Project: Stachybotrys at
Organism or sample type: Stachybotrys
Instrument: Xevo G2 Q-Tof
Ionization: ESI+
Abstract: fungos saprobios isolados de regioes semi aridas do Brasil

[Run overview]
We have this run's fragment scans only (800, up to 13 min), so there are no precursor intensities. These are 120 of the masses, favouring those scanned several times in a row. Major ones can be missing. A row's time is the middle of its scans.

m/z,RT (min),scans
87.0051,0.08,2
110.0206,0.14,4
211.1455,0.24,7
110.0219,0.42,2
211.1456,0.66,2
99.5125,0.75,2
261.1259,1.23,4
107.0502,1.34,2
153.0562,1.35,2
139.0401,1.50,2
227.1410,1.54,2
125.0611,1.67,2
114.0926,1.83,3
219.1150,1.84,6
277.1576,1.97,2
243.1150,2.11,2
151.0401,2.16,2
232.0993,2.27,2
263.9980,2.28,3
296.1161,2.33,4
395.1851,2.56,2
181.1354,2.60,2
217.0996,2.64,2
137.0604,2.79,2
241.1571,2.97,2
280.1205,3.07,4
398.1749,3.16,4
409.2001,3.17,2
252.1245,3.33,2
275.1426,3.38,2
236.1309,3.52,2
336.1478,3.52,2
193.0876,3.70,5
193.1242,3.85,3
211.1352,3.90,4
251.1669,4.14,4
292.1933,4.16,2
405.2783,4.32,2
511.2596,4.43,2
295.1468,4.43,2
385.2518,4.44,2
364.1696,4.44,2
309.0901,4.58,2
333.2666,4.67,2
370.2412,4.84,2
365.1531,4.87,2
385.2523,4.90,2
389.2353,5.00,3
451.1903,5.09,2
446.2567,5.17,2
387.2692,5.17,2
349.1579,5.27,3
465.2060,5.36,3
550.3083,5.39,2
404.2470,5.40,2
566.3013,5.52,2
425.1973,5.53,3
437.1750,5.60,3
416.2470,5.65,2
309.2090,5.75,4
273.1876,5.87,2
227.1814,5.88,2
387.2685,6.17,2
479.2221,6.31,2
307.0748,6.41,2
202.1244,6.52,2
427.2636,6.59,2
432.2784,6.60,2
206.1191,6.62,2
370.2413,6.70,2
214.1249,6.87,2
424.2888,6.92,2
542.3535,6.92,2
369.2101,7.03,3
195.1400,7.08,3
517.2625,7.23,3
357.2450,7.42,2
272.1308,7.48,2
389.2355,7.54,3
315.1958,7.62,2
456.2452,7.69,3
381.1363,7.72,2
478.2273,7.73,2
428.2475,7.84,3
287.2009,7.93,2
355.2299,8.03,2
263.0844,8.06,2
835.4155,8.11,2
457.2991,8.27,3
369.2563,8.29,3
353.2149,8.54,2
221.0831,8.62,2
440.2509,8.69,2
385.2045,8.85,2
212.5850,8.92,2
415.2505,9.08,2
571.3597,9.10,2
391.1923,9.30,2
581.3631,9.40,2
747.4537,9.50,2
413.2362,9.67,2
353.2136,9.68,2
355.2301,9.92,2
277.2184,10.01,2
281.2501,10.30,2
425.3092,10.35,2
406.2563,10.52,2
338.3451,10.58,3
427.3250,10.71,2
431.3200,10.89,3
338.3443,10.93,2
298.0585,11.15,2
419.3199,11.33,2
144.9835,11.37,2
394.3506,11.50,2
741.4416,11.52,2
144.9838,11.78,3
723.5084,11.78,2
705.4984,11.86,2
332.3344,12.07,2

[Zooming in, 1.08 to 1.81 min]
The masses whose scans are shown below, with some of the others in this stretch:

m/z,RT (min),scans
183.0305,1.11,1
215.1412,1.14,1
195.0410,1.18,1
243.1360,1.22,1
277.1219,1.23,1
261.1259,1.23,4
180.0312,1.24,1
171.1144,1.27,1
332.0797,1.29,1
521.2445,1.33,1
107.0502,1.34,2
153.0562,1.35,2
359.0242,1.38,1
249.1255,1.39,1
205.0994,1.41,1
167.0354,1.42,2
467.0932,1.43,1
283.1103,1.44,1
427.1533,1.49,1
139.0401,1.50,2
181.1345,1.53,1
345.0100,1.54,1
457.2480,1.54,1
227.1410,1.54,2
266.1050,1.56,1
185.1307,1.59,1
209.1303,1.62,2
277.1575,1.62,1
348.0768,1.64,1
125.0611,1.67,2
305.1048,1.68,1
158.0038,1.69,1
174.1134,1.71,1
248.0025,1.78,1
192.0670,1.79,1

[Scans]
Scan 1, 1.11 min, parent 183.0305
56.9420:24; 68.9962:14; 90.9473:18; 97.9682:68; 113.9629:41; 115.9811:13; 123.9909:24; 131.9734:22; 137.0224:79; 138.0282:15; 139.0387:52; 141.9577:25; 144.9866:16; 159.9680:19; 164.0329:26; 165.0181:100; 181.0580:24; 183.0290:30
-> C8H7O5+; most likely C8H6O5 as [M+H]+. No structure assigned.

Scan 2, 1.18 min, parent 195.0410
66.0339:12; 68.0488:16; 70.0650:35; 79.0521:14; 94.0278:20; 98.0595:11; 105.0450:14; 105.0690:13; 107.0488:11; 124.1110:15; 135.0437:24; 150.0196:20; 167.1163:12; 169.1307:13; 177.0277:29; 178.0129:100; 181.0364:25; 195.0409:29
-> Ion formula probably C8H7N2O4+.

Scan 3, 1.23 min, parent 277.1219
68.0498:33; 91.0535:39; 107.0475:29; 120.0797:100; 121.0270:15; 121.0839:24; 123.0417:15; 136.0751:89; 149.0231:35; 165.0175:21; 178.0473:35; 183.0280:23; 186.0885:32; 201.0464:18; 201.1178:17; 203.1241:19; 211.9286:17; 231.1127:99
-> Ion formula probably C14H17N2O4+. Class: Carboxylic acids and derivatives.
Fragment ions:
  68.0498 = C4H6N+
  91.0535 = C7H7+
  120.0797 = C8H10N+
  121.0270 = C7H5O2+
  136.0751 = C8H10NO+
  149.0231 = C8H5O3+
  165.0175 = C8H5O4+
  231.1127 = C13H15N2O2+ loss of CH2O2

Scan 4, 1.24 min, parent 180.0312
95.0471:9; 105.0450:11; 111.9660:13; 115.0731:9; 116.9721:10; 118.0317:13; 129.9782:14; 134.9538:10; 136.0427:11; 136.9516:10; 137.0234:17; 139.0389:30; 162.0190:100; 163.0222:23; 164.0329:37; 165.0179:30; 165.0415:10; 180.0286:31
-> C8H6NO4+; most likely C8H5NO4 as [M+H]+. No structure assigned.

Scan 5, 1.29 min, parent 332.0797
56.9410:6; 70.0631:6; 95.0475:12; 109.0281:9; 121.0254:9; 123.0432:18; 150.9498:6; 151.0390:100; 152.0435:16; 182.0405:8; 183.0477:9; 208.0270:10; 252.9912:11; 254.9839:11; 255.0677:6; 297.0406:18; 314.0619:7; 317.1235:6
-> Ion formula probably C16H14NO7+.
Fragment ions:
  109.0281 = C6H5O2+
  123.0432 = C7H7O2+
  151.0390 = C8H7O3+
  297.0406 = C16H9O6+ loss of H2O + NH3

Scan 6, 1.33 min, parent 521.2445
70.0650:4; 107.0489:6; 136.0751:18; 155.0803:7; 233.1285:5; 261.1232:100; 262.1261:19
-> The ion is C28H33N4O6+.
Fragment ions:
  70.0650 = C4H8N+
  107.0489 = C7H7O+
  136.0751 = C8H10NO+
  155.0803 = C7H11N2O2+
  233.1285 = C13H17N2O2+
  261.1232 = C14H17N2O3+

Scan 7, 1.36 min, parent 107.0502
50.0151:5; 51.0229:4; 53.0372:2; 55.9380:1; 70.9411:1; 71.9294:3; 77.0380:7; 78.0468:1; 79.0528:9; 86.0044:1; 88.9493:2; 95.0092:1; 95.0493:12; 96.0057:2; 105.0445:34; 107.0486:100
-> The ion is C7H7O+. Possibly formed in the source.

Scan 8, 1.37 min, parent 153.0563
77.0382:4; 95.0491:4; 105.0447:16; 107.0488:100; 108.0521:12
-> The ion is C8H9O3+.
Possible structures for C8H8O3 [M+H]+ (probability):
  5% 4-hydroxyphenylacetic acid, O=C(O)Cc1ccc(O)cc1
  4% Phenoxyacetic acid, O=C(O)COc1ccccc1
  3% 3-Hydroxyphenylacetic acid, O=C(O)Cc1cccc(O)c1
  88% other
Fragment ions:
  77.0382 = C6H5+ loss of C2H4O3
  95.0491 = C6H7O+ loss of C2H2O2
  107.0488 = C7H7O+ loss of CH2O2

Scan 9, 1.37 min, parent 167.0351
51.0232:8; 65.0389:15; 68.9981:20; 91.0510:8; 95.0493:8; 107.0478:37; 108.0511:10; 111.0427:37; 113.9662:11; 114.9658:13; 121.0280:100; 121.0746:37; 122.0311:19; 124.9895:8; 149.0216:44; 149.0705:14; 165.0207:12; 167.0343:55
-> The ion is C8H7O4+.
Fragment ions:
  51.0232 = C4H3+
  65.0389 = C5H5+
  95.0493 = C6H7O+ loss of C2O3
  111.0427 = C6H7O2+ loss of C2O2
  121.0280 = C7H5O2+ loss of CH2O2
  167.0343 = C8H7O4+ precursor

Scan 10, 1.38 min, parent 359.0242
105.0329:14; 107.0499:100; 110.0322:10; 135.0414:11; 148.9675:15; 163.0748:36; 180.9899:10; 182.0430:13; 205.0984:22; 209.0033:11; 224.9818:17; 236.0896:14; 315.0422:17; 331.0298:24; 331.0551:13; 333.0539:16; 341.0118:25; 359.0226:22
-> By mass alone: 107.0499 C7H7O+.

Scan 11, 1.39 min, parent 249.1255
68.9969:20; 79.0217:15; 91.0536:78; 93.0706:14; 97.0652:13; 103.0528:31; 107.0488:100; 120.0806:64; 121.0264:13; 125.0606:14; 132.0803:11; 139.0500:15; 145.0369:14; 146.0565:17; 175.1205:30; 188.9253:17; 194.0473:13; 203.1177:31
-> C13H17N2O3+; most likely C13H16N2O3 as [M+H]+. No structure assigned.
Fragment ions:
  68.9969 = C3HO2+
  91.0536 = C7H7+
  93.0706 = C7H9+
  97.0652 = C6H9O+
  107.0488 = C7H7O+
  120.0806 = C8H10N+
  125.0606 = C7H9O2+
  132.0803 = C9H10N+
  139.0500 = C6H7N2O2+
  203.1177 = C12H15N2O+ loss of CH2O2

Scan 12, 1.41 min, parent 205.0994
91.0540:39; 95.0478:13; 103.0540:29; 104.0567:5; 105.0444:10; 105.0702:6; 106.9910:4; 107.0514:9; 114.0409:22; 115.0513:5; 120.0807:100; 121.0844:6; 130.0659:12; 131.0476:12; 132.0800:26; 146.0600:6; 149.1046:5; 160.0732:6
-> C11H13N2O2+; most likely C11H12N2O2 as [M+H]+. No structure assigned.
Fragment ions:
  91.0540 = C7H7+
  95.0478 = C6H7O+
  103.0540 = C8H7+
  105.0444 = C6H5N2+
  105.0702 = C8H9+
  120.0807 = C8H10N+ loss of C3H3NO2
  130.0659 = C9H8N+ loss of C2H5NO2
  132.0800 = C9H10N+ loss of C2H3NO2
  146.0600 = C9H8NO+ loss of C2H5NO

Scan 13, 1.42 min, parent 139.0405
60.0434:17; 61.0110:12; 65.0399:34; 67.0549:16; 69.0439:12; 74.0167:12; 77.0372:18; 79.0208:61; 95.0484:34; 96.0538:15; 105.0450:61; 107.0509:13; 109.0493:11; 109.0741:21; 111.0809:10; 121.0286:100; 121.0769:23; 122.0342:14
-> The ion is C7H7O3+. Much of the strong signal is not assigned to this ion.

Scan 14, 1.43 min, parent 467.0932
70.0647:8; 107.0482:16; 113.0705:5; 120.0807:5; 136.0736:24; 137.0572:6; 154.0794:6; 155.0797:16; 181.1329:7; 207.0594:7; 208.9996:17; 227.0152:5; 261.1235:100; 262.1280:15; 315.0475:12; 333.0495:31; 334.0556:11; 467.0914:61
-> By mass alone: 120.0807 C8H10N+, 113.0705 C5H9N2O+, 70.0647 C4H8N+.

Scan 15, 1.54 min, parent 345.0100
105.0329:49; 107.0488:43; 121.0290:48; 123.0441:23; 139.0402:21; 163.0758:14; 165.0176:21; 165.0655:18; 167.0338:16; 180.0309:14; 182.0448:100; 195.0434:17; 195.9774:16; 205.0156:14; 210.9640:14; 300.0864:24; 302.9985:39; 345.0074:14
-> No confident match or formula.

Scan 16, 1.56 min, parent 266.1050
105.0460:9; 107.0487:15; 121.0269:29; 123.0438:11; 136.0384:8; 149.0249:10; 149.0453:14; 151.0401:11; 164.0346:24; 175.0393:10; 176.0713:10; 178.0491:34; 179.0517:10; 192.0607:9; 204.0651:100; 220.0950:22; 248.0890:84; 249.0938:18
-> Likely Meyeroguilline A, O=C(O)CCCCN1Cc2c(O)cc(O)cc2C1=O (C13H15NO5, [M+H]+).
Possible structures for C13H15NO5 [M+H]+ (probability):
  71% Meyeroguilline A, O=C(O)CCCCN1Cc2c(O)cc(O)cc2C1=O
  29% other
Fragment ions:
  107.0487 = C7H7O+ hydroxybenzyl
  123.0438 = C7H7O2+
  136.0384 = C7H6NO2+
  164.0346 = C8H6NO3+ from *N1Cc2c(O)cc(O)cc2C1=O
  175.0393 = C10H7O3+ loss of C3H9NO2
  176.0713 = C10H10NO2+ loss of C3H6O3
  178.0491 = C9H8NO3+ from *CN1Cc2c(O)cc(O)cc2C1=O
  204.0651 = C11H10NO3+ loss of C2H6O2
  220.0950 = C12H14NO3+ loss of CH2O2

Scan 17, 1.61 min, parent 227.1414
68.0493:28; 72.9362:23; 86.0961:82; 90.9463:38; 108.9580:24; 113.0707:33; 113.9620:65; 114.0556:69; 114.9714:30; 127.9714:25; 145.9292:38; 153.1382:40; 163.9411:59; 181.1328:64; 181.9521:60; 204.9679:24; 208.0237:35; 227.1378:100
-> C11H19N2O3+; most likely C11H18N2O3 as [M+H]+. No structure assigned. Much of the strong signal is not assigned to this ion.

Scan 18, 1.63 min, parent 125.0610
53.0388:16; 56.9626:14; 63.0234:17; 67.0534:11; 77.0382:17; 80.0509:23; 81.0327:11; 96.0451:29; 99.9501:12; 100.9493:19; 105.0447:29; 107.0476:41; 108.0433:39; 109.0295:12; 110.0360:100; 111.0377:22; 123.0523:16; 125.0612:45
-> C7H9O2+; most likely C7H8O2 as [M+H]+. No structure assigned.

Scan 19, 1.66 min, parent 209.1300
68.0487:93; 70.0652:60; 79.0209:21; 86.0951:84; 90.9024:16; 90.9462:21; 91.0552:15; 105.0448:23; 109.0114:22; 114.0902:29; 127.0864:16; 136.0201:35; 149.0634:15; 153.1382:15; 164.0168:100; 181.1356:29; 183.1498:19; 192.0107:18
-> Ion formula probably C11H17N2O2+.
Fragment ions:
  68.0487 = C4H6N+
  70.0652 = C4H8N+
  86.0951 = C5H12N+
  105.0448 = C6H5N2+
  114.0902 = C6H12NO+ loss of C5H5NO
  127.0864 = C6H11N2O+ loss of C5H6O
  153.1382 = C9H17N2+ loss of C2O2

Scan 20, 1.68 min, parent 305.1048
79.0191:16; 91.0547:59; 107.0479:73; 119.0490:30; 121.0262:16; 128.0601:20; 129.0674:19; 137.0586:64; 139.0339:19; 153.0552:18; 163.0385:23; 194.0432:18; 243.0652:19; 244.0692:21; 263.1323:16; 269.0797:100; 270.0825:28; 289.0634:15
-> Losses from the precursor: 2 H2O to 269.0797. By mass alone: 153.0552 C8H9O3+, 91.0547 C7H7+. Often a marker: 91.0547 (benzyl or tropylium); isomers are possible.

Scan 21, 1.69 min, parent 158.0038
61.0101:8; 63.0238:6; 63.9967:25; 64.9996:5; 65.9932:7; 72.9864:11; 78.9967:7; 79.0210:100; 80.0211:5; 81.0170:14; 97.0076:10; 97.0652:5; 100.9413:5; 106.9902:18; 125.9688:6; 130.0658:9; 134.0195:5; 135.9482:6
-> No annotation.

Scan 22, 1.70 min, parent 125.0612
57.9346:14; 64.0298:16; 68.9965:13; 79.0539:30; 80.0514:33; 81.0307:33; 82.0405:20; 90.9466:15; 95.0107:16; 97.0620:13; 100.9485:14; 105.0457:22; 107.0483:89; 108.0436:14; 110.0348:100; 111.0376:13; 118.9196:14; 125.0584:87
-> C7H9O2+; most likely C7H8O2 as [M+H]+. No structure assigned.

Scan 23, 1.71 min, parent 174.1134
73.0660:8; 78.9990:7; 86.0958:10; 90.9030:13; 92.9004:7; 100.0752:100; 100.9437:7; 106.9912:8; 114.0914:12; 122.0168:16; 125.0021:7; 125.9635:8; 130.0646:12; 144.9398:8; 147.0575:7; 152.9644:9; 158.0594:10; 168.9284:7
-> C8H16NO3+; most likely C8H15NO3 as [M+H]+. No structure assigned.
Possible structures for C8H15NO3 [M+H]+ (probability):
  10% 5-(propanoylamino)pentanoic acid, CCC(=O)NCCCCC(=O)O (in silico)
  90% other
Fragment ions:
  86.0958 = C5H12N+ loss of C3H4O3
  100.0752 = C5H10NO+ loss of C3H6O2
  114.0914 = C6H12NO+ loss of C2H4O2

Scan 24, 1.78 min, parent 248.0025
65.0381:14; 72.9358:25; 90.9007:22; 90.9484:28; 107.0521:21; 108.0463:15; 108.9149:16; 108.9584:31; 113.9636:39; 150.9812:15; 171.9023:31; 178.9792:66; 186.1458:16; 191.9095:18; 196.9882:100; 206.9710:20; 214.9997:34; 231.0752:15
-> Not annotated.

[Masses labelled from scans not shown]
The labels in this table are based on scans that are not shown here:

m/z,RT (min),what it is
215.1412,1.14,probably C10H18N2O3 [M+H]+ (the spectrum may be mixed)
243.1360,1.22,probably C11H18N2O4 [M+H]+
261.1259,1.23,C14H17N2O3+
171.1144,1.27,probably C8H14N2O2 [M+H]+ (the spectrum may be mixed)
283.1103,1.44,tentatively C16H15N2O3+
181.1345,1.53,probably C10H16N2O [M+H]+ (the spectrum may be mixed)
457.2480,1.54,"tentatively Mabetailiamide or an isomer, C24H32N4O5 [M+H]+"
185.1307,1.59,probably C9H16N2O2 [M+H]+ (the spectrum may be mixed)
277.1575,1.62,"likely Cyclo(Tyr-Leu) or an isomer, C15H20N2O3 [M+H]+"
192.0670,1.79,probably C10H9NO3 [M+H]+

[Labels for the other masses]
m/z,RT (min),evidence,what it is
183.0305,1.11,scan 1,probably C8H6O5 [M+H]+
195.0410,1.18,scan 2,tentatively C8H7N2O4+
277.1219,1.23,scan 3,tentatively C14H17N2O4+
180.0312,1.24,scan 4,probably C8H5NO4 [M+H]+
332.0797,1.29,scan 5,tentatively C16H14NO7+
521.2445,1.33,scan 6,C28H33N4O6+
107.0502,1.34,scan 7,probably C7H7O+
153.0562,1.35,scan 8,C8H9O3+
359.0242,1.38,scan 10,unlabelled
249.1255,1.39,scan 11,probably C13H16N2O3 [M+H]+
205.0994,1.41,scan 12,probably C11H12N2O2 [M+H]+
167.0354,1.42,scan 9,C8H7O4+
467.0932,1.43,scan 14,unlabelled
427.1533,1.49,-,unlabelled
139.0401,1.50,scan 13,probably C7H7O3+ (the spectrum may be mixed)
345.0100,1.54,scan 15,unlabelled
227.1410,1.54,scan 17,probably C11H18N2O3 [M+H]+ (the spectrum may be mixed)
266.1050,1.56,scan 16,"likely Meyeroguilline A, C13H15NO5 [M+H]+"
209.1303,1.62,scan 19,tentatively C11H17N2O2+
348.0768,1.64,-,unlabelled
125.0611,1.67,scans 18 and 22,probably C7H8O2 [M+H]+
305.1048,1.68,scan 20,unlabelled
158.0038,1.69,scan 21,unlabelled
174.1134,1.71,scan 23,probably C8H15NO3 [M+H]+
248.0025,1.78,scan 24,unlabelled